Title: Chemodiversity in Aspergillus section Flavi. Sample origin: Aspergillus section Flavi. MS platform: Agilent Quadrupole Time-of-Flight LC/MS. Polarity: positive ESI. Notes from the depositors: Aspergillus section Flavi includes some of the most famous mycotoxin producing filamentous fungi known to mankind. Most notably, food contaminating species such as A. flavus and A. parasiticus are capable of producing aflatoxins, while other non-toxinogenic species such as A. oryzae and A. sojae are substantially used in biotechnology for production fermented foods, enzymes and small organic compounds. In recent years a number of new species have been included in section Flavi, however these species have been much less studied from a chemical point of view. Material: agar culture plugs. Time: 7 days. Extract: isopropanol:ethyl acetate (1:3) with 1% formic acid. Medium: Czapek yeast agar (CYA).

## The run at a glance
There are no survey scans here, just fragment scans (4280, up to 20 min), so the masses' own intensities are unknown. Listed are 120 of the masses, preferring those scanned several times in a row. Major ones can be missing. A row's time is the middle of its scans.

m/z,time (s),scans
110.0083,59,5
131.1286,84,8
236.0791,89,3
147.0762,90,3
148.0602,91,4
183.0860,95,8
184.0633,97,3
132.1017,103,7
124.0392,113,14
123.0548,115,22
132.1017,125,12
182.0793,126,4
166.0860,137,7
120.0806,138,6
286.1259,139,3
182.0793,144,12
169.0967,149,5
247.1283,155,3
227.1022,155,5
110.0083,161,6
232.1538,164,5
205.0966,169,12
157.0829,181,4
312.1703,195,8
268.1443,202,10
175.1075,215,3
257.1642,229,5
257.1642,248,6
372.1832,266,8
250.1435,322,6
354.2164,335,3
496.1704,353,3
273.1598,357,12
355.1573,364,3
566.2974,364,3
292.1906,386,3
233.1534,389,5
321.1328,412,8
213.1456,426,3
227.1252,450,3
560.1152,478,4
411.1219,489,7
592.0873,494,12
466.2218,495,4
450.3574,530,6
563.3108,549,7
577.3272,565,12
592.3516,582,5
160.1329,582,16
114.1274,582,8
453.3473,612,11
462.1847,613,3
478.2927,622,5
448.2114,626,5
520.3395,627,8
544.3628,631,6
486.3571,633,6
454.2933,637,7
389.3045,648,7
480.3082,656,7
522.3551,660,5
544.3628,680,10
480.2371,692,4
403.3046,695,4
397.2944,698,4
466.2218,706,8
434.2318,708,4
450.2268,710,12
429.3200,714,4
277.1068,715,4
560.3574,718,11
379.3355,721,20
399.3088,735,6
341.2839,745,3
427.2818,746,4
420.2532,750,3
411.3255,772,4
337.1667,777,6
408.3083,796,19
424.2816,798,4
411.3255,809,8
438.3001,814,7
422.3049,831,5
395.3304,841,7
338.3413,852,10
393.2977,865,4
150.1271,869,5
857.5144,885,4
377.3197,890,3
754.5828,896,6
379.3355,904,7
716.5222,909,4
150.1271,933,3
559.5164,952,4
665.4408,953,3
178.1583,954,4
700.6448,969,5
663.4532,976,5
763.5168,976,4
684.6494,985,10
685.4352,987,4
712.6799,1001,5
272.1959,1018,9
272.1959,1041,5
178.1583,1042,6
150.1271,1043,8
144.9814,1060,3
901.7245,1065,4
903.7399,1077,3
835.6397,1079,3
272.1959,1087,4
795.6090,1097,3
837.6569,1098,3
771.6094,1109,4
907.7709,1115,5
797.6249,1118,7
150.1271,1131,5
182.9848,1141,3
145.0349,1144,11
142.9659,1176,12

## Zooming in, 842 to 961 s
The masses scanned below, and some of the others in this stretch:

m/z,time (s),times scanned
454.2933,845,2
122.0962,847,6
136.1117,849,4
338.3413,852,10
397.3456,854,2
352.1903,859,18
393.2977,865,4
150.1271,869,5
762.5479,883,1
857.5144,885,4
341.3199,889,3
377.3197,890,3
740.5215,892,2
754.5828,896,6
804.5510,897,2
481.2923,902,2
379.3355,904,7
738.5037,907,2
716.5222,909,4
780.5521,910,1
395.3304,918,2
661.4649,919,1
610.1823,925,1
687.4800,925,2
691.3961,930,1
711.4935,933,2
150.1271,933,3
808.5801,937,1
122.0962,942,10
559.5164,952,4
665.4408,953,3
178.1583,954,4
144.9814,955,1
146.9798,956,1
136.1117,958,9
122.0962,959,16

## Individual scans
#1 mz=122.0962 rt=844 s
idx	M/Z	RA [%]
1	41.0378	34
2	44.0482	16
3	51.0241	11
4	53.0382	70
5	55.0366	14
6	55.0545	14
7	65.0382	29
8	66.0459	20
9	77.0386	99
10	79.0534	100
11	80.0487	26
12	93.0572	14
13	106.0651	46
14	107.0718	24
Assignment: The ion is C8H12N+. (p = 1.00).
Annotated peaks:
  107.0718: C7H9N+•
  106.0651: C7H8N+ (CH4 lost)
  93.0572: C6H7N+•
  80.0487: C5H6N+ (C3H6 lost)
  79.0534: C6H7+ (C2H5N lost)
  77.0386: C6H5+ (C2H7N lost)
  65.0382: C5H5+ (C3H7N lost)
  55.0545: C4H7+ (C4H5N lost)
  53.0382: C4H5+ (C4H7N lost)
  41.0378: C3H5+ (C5H7N lost)

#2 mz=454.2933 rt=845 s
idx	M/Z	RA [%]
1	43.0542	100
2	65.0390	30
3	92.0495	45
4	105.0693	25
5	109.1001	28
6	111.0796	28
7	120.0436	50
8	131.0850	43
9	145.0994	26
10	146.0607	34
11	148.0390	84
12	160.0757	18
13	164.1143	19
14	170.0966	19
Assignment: Ion formula probably C28H40NO4+. A better scan would help confirm this. (p = 0.80).
Annotated peaks:
  170.0966: C12H12N+
  160.0757: C10H10NO+
  148.0390: C8H6NO2+
  146.0607: C9H8NO+
  131.0850: C10H11+
  120.0436: C7H6NO+
  111.0796: C7H11O+
  109.1001: C8H13+
  105.0693: C8H9+
  92.0495: C6H6N+
  65.0390: C5H5+
  43.0542: C3H7+

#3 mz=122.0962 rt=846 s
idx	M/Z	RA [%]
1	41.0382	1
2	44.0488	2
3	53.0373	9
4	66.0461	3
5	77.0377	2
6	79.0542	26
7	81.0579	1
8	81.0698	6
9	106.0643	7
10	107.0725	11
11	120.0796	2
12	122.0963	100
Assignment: Ion C8H12N+, likely [M+H]+ of C8H11N; structure open. (p = 0.99).
Candidates for C8H11N [M+H]+, with the chance of each:
  2,4,6-Trimethylpyridine, Cc1cc(C)nc(C)c1 0.48
  2,3,6-trimethylpyridine, Cc1ccc(C)c(C)n1 0.06
  other 0.46
Annotated peaks:
  122.0963: precursor
  107.0725: C7H9N+•
  106.0643: C7H8N+ (CH4 lost)
  81.0698: C6H9+ (C2H3N lost)
  79.0542: C6H7+ (C2H5N lost)
  77.0377: C6H5+ (C2H7N lost)
  44.0488: C2H6N+ (C6H6 lost)

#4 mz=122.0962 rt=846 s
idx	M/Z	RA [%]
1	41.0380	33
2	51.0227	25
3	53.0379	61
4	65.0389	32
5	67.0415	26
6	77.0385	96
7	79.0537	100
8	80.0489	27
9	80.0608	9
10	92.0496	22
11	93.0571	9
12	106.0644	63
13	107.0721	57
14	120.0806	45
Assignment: The ion is C8H12N+. (p = 1.00).
Annotated peaks:
  107.0721: C7H9N+•
  106.0644: C7H8N+ (CH4 lost)
  92.0496: C6H6N+ (C2H6 lost)
  80.0489: C5H6N+ (C3H6 lost)
  79.0537: C6H7+ (C2H5N lost)
  77.0385: C6H5+ (C2H7N lost)
  65.0389: C5H5+ (C3H7N lost)
  53.0379: C4H5+ (C4H7N lost)
  51.0227: C4H3+ (C4H9N lost)
  41.0380: C3H5+ (C5H7N lost)

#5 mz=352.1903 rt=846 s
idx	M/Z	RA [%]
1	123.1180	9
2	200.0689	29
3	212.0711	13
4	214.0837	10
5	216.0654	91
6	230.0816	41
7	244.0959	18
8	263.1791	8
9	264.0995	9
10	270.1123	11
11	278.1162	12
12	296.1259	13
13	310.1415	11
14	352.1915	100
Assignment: The ion is C22H26NO3+. (p = 0.99).
Annotated peaks:
  352.1915: precursor
  278.1162: C18H16NO2+ (C4H10O lost)
  270.1123: C16H16NO3+ (C6H10 lost)
  263.1791: C20H23+ (C2H3NO3 lost)
  244.0959: C14H14NO3+ (C8H12 lost)
  230.0816: C13H12NO3+ (C9H14 lost)
  216.0654: C12H10NO3+ (C10H16 lost)
  212.0711: C13H10NO2+ (C9H16O lost)

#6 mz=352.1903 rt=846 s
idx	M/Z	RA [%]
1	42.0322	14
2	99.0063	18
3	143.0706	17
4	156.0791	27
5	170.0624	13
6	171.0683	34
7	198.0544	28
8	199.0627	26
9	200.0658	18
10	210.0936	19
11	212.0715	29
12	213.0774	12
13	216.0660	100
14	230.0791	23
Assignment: Ion formula probably C22H26NO3+. (p = 0.81).
Annotated peaks:
  216.0660: C12H10NO3+ (C10H16 lost)
  199.0627: C12H9NO2+•
  198.0544: C12H8NO2+ (C10H18O lost)
  171.0683: C11H9NO+•
  143.0706: C7H11O3+

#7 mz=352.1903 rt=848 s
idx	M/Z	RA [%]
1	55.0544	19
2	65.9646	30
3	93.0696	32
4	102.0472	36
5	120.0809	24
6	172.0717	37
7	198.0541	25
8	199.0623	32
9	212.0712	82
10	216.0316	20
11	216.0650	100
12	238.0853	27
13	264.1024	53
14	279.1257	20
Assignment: Ion formula probably C22H26NO3+. (p = 0.63).
Annotated peaks:
  279.1257: C18H17NO2+•
  264.1024: C17H14NO2+ (C5H12O lost)
  238.0853: C15H12NO2+ (C7H14O lost)
  216.0650: C12H10NO3+ (C10H16 lost)
  212.0712: C13H10NO2+ (C9H16O lost)
  199.0623: C12H9NO2+•
  198.0541: C12H8NO2+ (C10H18O lost)
  120.0809: C8H10N+
  102.0472: C8H6+•
  93.0696: C7H9+
  55.0544: C4H7+

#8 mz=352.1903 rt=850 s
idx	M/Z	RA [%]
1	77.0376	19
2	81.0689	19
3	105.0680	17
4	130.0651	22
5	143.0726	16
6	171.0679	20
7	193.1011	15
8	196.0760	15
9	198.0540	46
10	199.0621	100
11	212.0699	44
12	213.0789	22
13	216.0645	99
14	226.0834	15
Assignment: Ion formula probably C22H26NO3+. (p = 0.81).
Annotated peaks:
  216.0645: C12H10NO3+ (C10H16 lost)
  213.0789: C13H11NO2+•
  212.0699: C13H10NO2+ (C9H16O lost)
  199.0621: C12H9NO2+•
  198.0540: C12H8NO2+ (C10H18O lost)
  196.0760: C13H10NO+ (C9H16O2 lost)
  193.1011: C15H13+ (C7H13NO3 lost)
  171.0679: C11H9NO+•
  143.0726: C10H9N+•
  130.0651: C9H8N+
  81.0689: C6H9+
  77.0376: C6H5+

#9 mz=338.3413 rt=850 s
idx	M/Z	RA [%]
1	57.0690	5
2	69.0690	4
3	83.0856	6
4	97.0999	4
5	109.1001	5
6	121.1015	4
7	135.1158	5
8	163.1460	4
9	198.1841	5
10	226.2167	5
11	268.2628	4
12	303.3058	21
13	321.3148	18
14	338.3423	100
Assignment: The ion is C22H44NO+. (p = 1.00).
Annotated peaks:
  338.3423: precursor
  321.3148: C22H41O+ (NH3 lost)
  268.2628: C17H34NO+ (C5H10 lost)
  226.2167: C14H28NO+ (C8H16 lost)
  198.1841: C12H24NO+ (C10H20 lost)
  135.1158: C10H15+
  121.1015: C9H13+
  109.1001: C8H13+
  83.0856: C6H11+
  69.0690: C5H9+
  57.0690: C4H9+

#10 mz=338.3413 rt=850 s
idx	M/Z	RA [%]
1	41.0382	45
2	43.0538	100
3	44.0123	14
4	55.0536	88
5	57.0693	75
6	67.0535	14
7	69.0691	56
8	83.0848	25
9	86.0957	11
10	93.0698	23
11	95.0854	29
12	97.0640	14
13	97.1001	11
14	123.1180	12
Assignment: Ion C22H44NO+, likely [M+H]+ of C22H43NO; structure open. (p = 0.92).
Annotated peaks:
  97.1001: C7H13+
  97.0640: C6H9O+
  95.0854: C7H11+
  93.0698: C7H9+
  86.0957: C5H12N+
  83.0848: C6H11+
  69.0691: C5H9+
  67.0535: C5H7+
  57.0693: C4H9+
  55.0536: C4H7+
  44.0123: CH2NO+
  43.0538: C3H7+
  41.0382: C3H5+

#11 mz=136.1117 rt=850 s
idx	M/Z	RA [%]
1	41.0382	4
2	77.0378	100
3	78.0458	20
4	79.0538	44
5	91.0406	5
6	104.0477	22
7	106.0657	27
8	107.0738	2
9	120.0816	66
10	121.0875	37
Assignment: The ion is C9H14N+. A better scan would help confirm this. (p = 0.98).
Annotated peaks:
  121.0875: C8H11N+•
  106.0657: C7H8N+ (C2H6 lost)
  79.0538: C6H7+ (C3H7N lost)
  78.0458: C6H6+•
  77.0378: C6H5+ (C3H9N lost)
  41.0382: C3H5+ (C6H9N lost)

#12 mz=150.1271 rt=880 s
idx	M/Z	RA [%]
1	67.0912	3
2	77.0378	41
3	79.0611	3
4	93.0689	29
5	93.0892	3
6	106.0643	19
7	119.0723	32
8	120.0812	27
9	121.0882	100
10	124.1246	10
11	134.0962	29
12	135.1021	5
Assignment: The ion is C10H16N+. (p = 1.00).
Annotated peaks:
  134.0962: C9H12N+ (CH4 lost)
  121.0882: C8H11N+•
  120.0812: C8H10N+ (C2H6 lost)
  106.0643: C7H8N+ (C3H8 lost)
  93.0689: C7H9+ (C3H7N lost)
  77.0378: C6H5+ (C4H11N lost)

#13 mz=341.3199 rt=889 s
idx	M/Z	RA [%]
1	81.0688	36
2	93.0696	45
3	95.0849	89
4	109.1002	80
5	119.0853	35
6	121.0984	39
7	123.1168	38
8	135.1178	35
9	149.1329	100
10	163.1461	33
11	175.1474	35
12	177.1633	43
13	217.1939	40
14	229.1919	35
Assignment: The ion is C25H41+. (p = 1.00).
Annotated peaks:
  217.1939: C16H25+ (C9H16 lost)
  177.1633: C13H21+ (C12H20 lost)
  175.1474: C13H19+ (C12H22 lost)
  149.1329: C11H17+ (C14H24 lost)
  123.1168: C9H15+
  119.0853: C9H11+
  109.1002: C8H13+
  95.0849: C7H11+
  93.0696: C7H9+
  81.0688: C6H9+

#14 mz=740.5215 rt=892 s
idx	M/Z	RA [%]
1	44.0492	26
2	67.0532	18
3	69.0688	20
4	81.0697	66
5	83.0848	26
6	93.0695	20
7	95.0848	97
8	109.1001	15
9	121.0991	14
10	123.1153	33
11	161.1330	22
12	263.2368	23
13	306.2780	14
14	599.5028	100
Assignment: PE 36:4, C41H74NO8P, [M+H]+; phosphatidylethanolamine by its class-specific fragments.
Annotated peaks:
  599.5028: C39H67O4+ (C2H8NO4P lost)
  306.2780: C20H36NO+
  263.2368: C18H31O+
  161.1330: C12H17+
  109.1001: C8H13+
  95.0848: C7H11+
  93.0695: C7H9+
  83.0848: C6H11+
  81.0697: C6H9+
  69.0688: C5H9+
  67.0532: C5H7+
  44.0492: C2H6N+

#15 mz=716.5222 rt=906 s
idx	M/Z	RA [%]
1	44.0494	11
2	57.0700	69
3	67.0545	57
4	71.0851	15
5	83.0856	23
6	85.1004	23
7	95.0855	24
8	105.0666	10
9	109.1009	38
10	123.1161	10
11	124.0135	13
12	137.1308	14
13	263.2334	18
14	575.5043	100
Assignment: Fragments are those of a phosphatidylethanolamine. Mass fits PE 34:2, C39H74NO8P, as [M+H]+. Sum composition; the individual chains are not resolved.
Annotated peaks:
  575.5043: C37H67O4+ (C2H8NO4P lost)
  123.1161: C9H15+
  109.1009: C8H13+
  95.0855: C7H11+
  85.1004: C6H13+
  83.0856: C6H11+
  71.0851: C5H11+
  67.0545: C5H7+
  57.0700: C4H9+
  44.0494: C2H6N+

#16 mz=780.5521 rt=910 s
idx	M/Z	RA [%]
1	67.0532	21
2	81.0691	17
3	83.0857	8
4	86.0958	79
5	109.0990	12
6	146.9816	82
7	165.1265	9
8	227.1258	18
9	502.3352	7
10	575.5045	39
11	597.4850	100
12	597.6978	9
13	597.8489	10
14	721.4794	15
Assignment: Ion C42H80NNaO8P+, likely [M+Na]+ of C42H80NO8P; structure open. (p = 0.95). Class: Glycerophospholipids.
Annotated peaks:
  721.4794: C39H71NaO8P+ (C3H9N lost)
  227.1258: C10H20NaO4+
  165.1265: C11H17O+
  146.9816: C2H5NaO4P+
  86.0958: C5H12N+
  83.0857: C6H11+
  81.0691: C6H9+
  67.0532: C5H7+

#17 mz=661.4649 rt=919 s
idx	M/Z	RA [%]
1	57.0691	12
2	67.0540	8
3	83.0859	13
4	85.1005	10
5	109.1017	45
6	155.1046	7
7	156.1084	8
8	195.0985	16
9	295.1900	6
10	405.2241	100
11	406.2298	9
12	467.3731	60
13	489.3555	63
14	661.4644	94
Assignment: Ion formula probably C37H66NaO8+.
Annotated peaks:
  661.4644: precursor
  467.3731: C28H51O5+ (C9H15NaO3 lost)
  405.2241: C21H34NaO6+
  295.1900: C17H27O4+
  195.0985: C9H16NaO3+
  155.1046: C7H16NaO2+
  109.1017: C8H13+
  85.1005: C6H13+
  83.0859: C6H11+
  67.0540: C5H7+
  57.0691: C4H9+

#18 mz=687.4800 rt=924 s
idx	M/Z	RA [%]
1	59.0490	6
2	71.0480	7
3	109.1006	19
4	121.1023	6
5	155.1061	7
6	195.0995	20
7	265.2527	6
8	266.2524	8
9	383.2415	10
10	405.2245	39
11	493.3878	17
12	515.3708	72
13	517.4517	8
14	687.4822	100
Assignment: Ion formula probably C39H68NaO8+.
Annotated peaks:
  687.4822: precursor
  265.2527: C18H33O+
  195.0995: C9H16NaO3+
  155.1061: C9H15O2+
  109.1006: C8H13+
  59.0490: C3H7O+

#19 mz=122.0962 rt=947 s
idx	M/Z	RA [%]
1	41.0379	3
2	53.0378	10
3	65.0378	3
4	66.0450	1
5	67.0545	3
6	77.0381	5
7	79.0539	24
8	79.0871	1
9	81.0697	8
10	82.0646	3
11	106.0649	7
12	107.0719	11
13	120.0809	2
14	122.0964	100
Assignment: The ion is C8H12N+. (p = 1.00). Class: Pyridines and derivatives.
Annotated peaks:
  122.0964: precursor
  107.0719: C7H9N+•
  106.0649: C7H8N+ (CH4 lost)
  82.0646: C5H8N+ (C3H4 lost)
  81.0697: C6H9+ (C2H3N lost)
  79.0539: C6H7+ (C2H5N lost)
  77.0381: C6H5+ (C2H7N lost)
  67.0545: C5H7+ (C3H5N lost)
  65.0378: C5H5+ (C3H7N lost)
  53.0378: C4H5+ (C4H7N lost)
  41.0379: C3H5+ (C5H7N lost)

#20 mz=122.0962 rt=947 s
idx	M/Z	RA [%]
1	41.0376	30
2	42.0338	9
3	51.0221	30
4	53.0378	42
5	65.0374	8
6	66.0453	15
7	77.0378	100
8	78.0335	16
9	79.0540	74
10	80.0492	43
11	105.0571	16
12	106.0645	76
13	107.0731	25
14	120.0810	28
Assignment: Ion C8H12N+, likely [M+H]+ of C8H11N; structure open. (p = 0.99).
Candidates for C8H11N [M+H]+, with the chance of each:
  2,4,6-Trimethylpyridine, Cc1cc(C)nc(C)c1 0.28
  2,3,6-trimethylpyridine, Cc1ccc(C)c(C)n1 0.06
  2,3,5-Trimethylpyridine, Cc1cnc(C)c(C)c1 0.04
  other 0.62
Annotated peaks:
  107.0731: C7H9N+•
  106.0645: C7H8N+ (CH4 lost)
  80.0492: C5H6N+ (C3H6 lost)
  79.0540: C6H7+ (C2H5N lost)
  78.0335: C5H4N+ (C3H8 lost)
  77.0378: C6H5+ (C2H7N lost)
  53.0378: C4H5+ (C4H7N lost)
  51.0221: C4H3+ (C4H9N lost)
  42.0338: C2H4N+ (C6H8 lost)
  41.0376: C3H5+ (C5H7N lost)

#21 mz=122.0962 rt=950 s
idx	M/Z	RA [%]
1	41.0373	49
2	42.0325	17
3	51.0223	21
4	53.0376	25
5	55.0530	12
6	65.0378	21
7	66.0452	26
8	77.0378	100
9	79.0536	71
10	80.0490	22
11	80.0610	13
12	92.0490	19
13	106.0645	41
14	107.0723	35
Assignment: Ion C8H12N+, likely [M+H]+ of C8H11N; structure open. (p = 0.99). Class: Pyridines and derivatives.
Candidates for C8H11N [M+H]+, with the chance of each:
  2,4,6-Trimethylpyridine, Cc1cc(C)nc(C)c1 0.28
  2,3,6-trimethylpyridine, Cc1ccc(C)c(C)n1 0.06
  2,3,5-Trimethylpyridine, Cc1cnc(C)c(C)c1 0.04
  other 0.62
Annotated peaks:
  107.0723: C7H9N+•
  106.0645: C7H8N+ (CH4 lost)
  92.0490: C6H6N+ (C2H6 lost)
  80.0490: C5H6N+ (C3H6 lost)
  79.0536: C6H7+ (C2H5N lost)
  77.0378: C6H5+ (C2H7N lost)
  65.0378: C5H5+ (C3H7N lost)
  53.0376: C4H5+ (C4H7N lost)
  51.0223: C4H3+ (C4H9N lost)

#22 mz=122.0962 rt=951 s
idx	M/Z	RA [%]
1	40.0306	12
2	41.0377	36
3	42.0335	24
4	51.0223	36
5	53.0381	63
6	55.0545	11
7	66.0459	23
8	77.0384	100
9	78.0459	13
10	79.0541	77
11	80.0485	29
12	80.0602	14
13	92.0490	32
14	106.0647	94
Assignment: The ion is C8H12N+. (p = 1.00). Class: Pyridines and derivatives.
Annotated peaks:
  106.0647: C7H8N+ (CH4 lost)
  92.0490: C6H6N+ (C2H6 lost)
  80.0485: C5H6N+ (C3H6 lost)
  79.0541: C6H7+ (C2H5N lost)
  78.0459: C6H6+•
  77.0384: C6H5+ (C2H7N lost)
  55.0545: C4H7+ (C4H5N lost)
  53.0381: C4H5+ (C4H7N lost)
  51.0223: C4H3+ (C4H9N lost)
  42.0335: C2H4N+ (C6H8 lost)
  41.0377: C3H5+ (C5H7N lost)

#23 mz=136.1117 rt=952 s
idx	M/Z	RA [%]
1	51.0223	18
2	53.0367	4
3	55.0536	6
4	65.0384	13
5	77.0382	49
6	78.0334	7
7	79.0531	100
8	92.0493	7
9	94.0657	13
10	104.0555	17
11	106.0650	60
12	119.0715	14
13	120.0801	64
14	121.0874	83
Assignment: The ion is C9H14N+. (p = 1.00).
Annotated peaks:
  120.0801: C8H10N+ (CH4 lost)
  106.0650: C7H8N+ (C2H6 lost)
  94.0657: C6H8N+ (C3H6 lost)
  92.0493: C6H6N+ (C3H8 lost)
  79.0531: C6H7+ (C3H7N lost)
  78.0334: C5H4N+ (C4H10 lost)
  77.0382: C6H5+ (C3H9N lost)
  65.0384: C5H5+ (C4H9N lost)
  55.0536: C4H7+ (C5H7N lost)
  51.0223: C4H3+ (C5H11N lost)

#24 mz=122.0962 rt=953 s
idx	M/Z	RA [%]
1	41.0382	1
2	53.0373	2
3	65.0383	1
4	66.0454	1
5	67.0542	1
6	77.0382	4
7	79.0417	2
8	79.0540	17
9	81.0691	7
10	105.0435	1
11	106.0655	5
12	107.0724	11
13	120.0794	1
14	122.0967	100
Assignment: The ion is C8H12N+. (p = 1.00).
Annotated peaks:
  122.0967: precursor
  107.0724: C7H9N+•
  106.0655: C7H8N+ (CH4 lost)
  81.0691: C6H9+ (C2H3N lost)
  79.0540: C6H7+ (C2H5N lost)
  79.0417: C5H5N+•
  77.0382: C6H5+ (C2H7N lost)
  67.0542: C5H7+ (C3H5N lost)
  65.0383: C5H5+ (C3H7N lost)
  41.0382: C3H5+ (C5H7N lost)

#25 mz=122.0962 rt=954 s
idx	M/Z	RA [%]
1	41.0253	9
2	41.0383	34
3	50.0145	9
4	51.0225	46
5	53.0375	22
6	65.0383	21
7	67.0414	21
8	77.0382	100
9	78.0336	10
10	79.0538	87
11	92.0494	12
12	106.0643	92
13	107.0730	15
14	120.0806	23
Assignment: Ion C8H12N+, likely [M+H]+ of C8H11N; structure open. (p = 0.99). Class: Pyridines and derivatives.
Candidates for C8H11N [M+H]+, with the chance of each:
  2,4,6-Trimethylpyridine, Cc1cc(C)nc(C)c1 0.28
  2,3,6-trimethylpyridine, Cc1ccc(C)c(C)n1 0.06
  2,3,5-Trimethylpyridine, Cc1cnc(C)c(C)c1 0.04
  other 0.62
Annotated peaks:
  107.0730: C7H9N+•
  106.0643: C7H8N+ (CH4 lost)
  92.0494: C6H6N+ (C2H6 lost)
  79.0538: C6H7+ (C2H5N lost)
  78.0336: C5H4N+ (C3H8 lost)
  77.0382: C6H5+ (C2H7N lost)
  65.0383: C5H5+ (C3H7N lost)
  51.0225: C4H3+ (C4H9N lost)
  41.0383: C3H5+ (C5H7N lost)

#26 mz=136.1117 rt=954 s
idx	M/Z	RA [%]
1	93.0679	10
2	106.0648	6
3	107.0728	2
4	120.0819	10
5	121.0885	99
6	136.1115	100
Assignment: The ion is C9H14N+. (p = 1.00).
Annotated peaks:
  136.1115: precursor
  121.0885: C8H11N+•
  106.0648: C7H8N+ (C2H6 lost)

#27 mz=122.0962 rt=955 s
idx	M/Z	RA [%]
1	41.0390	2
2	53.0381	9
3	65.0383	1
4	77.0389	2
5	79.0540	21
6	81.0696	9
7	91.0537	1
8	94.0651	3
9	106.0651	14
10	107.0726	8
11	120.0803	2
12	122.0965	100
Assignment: The ion is C8H12N+. (p = 1.00).
Annotated peaks:
  122.0965: precursor
  107.0726: C7H9N+•
  106.0651: C7H8N+ (CH4 lost)
  94.0651: C6H8N+ (C2H4 lost)
  91.0537: C7H7+ (CH5N lost)
  81.0696: C6H9+ (C2H3N lost)
  79.0540: C6H7+ (C2H5N lost)
  77.0389: C6H5+ (C2H7N lost)
  53.0381: C4H5+ (C4H7N lost)
  41.0390: C3H5+ (C5H7N lost)

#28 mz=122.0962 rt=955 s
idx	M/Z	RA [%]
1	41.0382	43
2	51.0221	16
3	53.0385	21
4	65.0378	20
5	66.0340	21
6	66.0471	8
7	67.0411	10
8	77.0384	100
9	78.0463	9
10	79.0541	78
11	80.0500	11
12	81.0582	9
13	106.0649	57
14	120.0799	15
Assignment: Ion C8H12N+, likely [M+H]+ of C8H11N; structure open. (p = 0.98).
Candidates for C8H11N [M+H]+, with the chance of each:
  2,4,6-Trimethylpyridine, Cc1cc(C)nc(C)c1 0.28
  2,3,6-trimethylpyridine, Cc1ccc(C)c(C)n1 0.06
  2,3,5-Trimethylpyridine, Cc1cnc(C)c(C)c1 0.04
  other 0.62
Annotated peaks:
  106.0649: C7H8N+ (CH4 lost)
  80.0500: C5H6N+ (C3H6 lost)
  79.0541: C6H7+ (C2H5N lost)
  77.0384: C6H5+ (C2H7N lost)
  66.0340: C4H4N+ (C4H8 lost)
  65.0378: C5H5+ (C3H7N lost)
  53.0385: C4H5+ (C4H7N lost)
  51.0221: C4H3+ (C4H9N lost)
  41.0382: C3H5+ (C5H7N lost)

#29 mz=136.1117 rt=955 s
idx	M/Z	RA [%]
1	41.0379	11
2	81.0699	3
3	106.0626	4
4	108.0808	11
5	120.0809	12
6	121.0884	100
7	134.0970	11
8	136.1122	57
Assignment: The ion is C9H14N+. (p = 1.00).
Annotated peaks:
  136.1122: precursor
  121.0884: C8H11N+•
  120.0809: C8H10N+ (CH4 lost)
  108.0808: C7H10N+ (C2H4 lost)
  41.0379: C3H5+ (C6H9N lost)

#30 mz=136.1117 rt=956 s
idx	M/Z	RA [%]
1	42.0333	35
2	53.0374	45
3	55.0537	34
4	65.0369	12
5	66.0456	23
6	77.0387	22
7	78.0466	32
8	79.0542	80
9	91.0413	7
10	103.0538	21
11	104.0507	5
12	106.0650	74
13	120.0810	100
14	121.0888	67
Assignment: The ion is C9H14N+. (p = 1.00).
Annotated peaks:
  121.0888: C8H11N+•
  120.0810: C8H10N+ (CH4 lost)
  106.0650: C7H8N+ (C2H6 lost)
  79.0542: C6H7+ (C3H7N lost)
  78.0466: C6H6+•
  77.0387: C6H5+ (C3H9N lost)
  55.0537: C4H7+ (C5H7N lost)
  42.0333: C2H4N+ (C7H10 lost)

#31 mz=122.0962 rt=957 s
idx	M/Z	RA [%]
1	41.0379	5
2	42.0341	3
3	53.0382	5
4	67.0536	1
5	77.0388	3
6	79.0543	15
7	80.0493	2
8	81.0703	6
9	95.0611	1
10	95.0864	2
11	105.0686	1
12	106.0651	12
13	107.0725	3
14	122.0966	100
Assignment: The ion is C8H12N+. (p = 1.00). Class: Pyridines and derivatives.
Annotated peaks:
  122.0966: precursor
  107.0725: C7H9N+•
  106.0651: C7H8N+ (CH4 lost)
  81.0703: C6H9+ (C2H3N lost)
  80.0493: C5H6N+ (C3H6 lost)
  79.0543: C6H7+ (C2H5N lost)
  77.0388: C6H5+ (C2H7N lost)
  67.0536: C5H7+ (C3H5N lost)
  53.0382: C4H5+ (C4H7N lost)
  42.0341: C2H4N+ (C6H8 lost)
  41.0379: C3H5+ (C5H7N lost)

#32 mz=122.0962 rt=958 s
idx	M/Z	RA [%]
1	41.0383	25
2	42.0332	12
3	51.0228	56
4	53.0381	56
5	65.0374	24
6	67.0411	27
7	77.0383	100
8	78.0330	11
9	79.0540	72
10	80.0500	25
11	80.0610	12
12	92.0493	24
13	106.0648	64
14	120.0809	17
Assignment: The ion is C8H12N+. (p = 1.00).
Annotated peaks:
  106.0648: C7H8N+ (CH4 lost)
  92.0493: C6H6N+ (C2H6 lost)
  80.0500: C5H6N+ (C3H6 lost)
  79.0540: C6H7+ (C2H5N lost)
  78.0330: C5H4N+ (C3H8 lost)
  77.0383: C6H5+ (C2H7N lost)
  53.0381: C4H5+ (C4H7N lost)
  51.0228: C4H3+ (C4H9N lost)
  42.0332: C2H4N+ (C6H8 lost)
  41.0383: C3H5+ (C5H7N lost)

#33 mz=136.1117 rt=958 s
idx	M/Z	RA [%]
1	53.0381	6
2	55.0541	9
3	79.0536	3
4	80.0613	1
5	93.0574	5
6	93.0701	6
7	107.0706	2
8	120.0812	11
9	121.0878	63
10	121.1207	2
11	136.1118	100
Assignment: The ion is C9H14N+. (p = 1.00).
Annotated peaks:
  136.1118: precursor
  121.0878: C8H11N+•
  120.0812: C8H10N+ (CH4 lost)
  93.0701: C7H9+ (C2H5N lost)
  79.0536: C6H7+ (C3H7N lost)
  55.0541: C4H7+ (C5H7N lost)
  53.0381: C4H5+ (C5H9N lost)

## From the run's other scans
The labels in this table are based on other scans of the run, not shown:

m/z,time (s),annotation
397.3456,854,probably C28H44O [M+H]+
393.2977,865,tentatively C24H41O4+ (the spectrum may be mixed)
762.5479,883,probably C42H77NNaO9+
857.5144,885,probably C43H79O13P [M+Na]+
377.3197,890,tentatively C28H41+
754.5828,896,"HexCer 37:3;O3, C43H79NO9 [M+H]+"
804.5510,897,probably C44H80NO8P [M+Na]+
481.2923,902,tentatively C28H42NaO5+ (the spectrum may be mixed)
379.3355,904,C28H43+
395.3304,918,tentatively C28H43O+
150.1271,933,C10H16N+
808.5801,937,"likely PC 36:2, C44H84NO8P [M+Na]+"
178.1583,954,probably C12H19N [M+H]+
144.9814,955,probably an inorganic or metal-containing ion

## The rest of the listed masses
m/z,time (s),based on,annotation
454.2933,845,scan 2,tentatively C28H40NO4+
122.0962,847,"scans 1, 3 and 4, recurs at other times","probably C8H11N [M+H]+ (perhaps background, or a peak's tail)"
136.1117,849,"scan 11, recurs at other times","probably C9H14N+ (perhaps background, or a peak's tail)"
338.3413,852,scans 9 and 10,probably C22H43NO [M+H]+
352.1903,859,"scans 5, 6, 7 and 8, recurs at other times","C22H26NO3+ (perhaps background, or a peak's tail)"
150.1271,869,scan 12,C10H16N+
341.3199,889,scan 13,C25H41+
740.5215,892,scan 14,"PE 36:4, C41H74NO8P [M+H]+"
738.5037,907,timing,probably [M+Na]+ of the molecule that gives 716.5222 (PE 34:2)
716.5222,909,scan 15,"PE 34:2, C39H74NO8P [M+H]+"
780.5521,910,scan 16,probably C42H80NO8P [M+Na]+
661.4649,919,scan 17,tentatively C37H66NaO8+
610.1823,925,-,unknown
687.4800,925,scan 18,tentatively C39H68NaO8+
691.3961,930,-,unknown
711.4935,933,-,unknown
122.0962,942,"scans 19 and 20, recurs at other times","probably C8H11N [M+H]+ (perhaps background, or a peak's tail)"
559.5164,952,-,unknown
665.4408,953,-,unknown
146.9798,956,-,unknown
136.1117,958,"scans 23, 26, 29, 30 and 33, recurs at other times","C9H14N+ (perhaps background, or a peak's tail)"
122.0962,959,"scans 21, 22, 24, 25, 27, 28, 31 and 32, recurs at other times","probably C8H11N [M+H]+ (perhaps background, or a peak's tail)"

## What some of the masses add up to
- At 909 s, 2 masses probably come from one molecule, PE 34:2 (C39H74NO8P): 716.5222 [M+H]+ and 738.5037 [M+Na]+.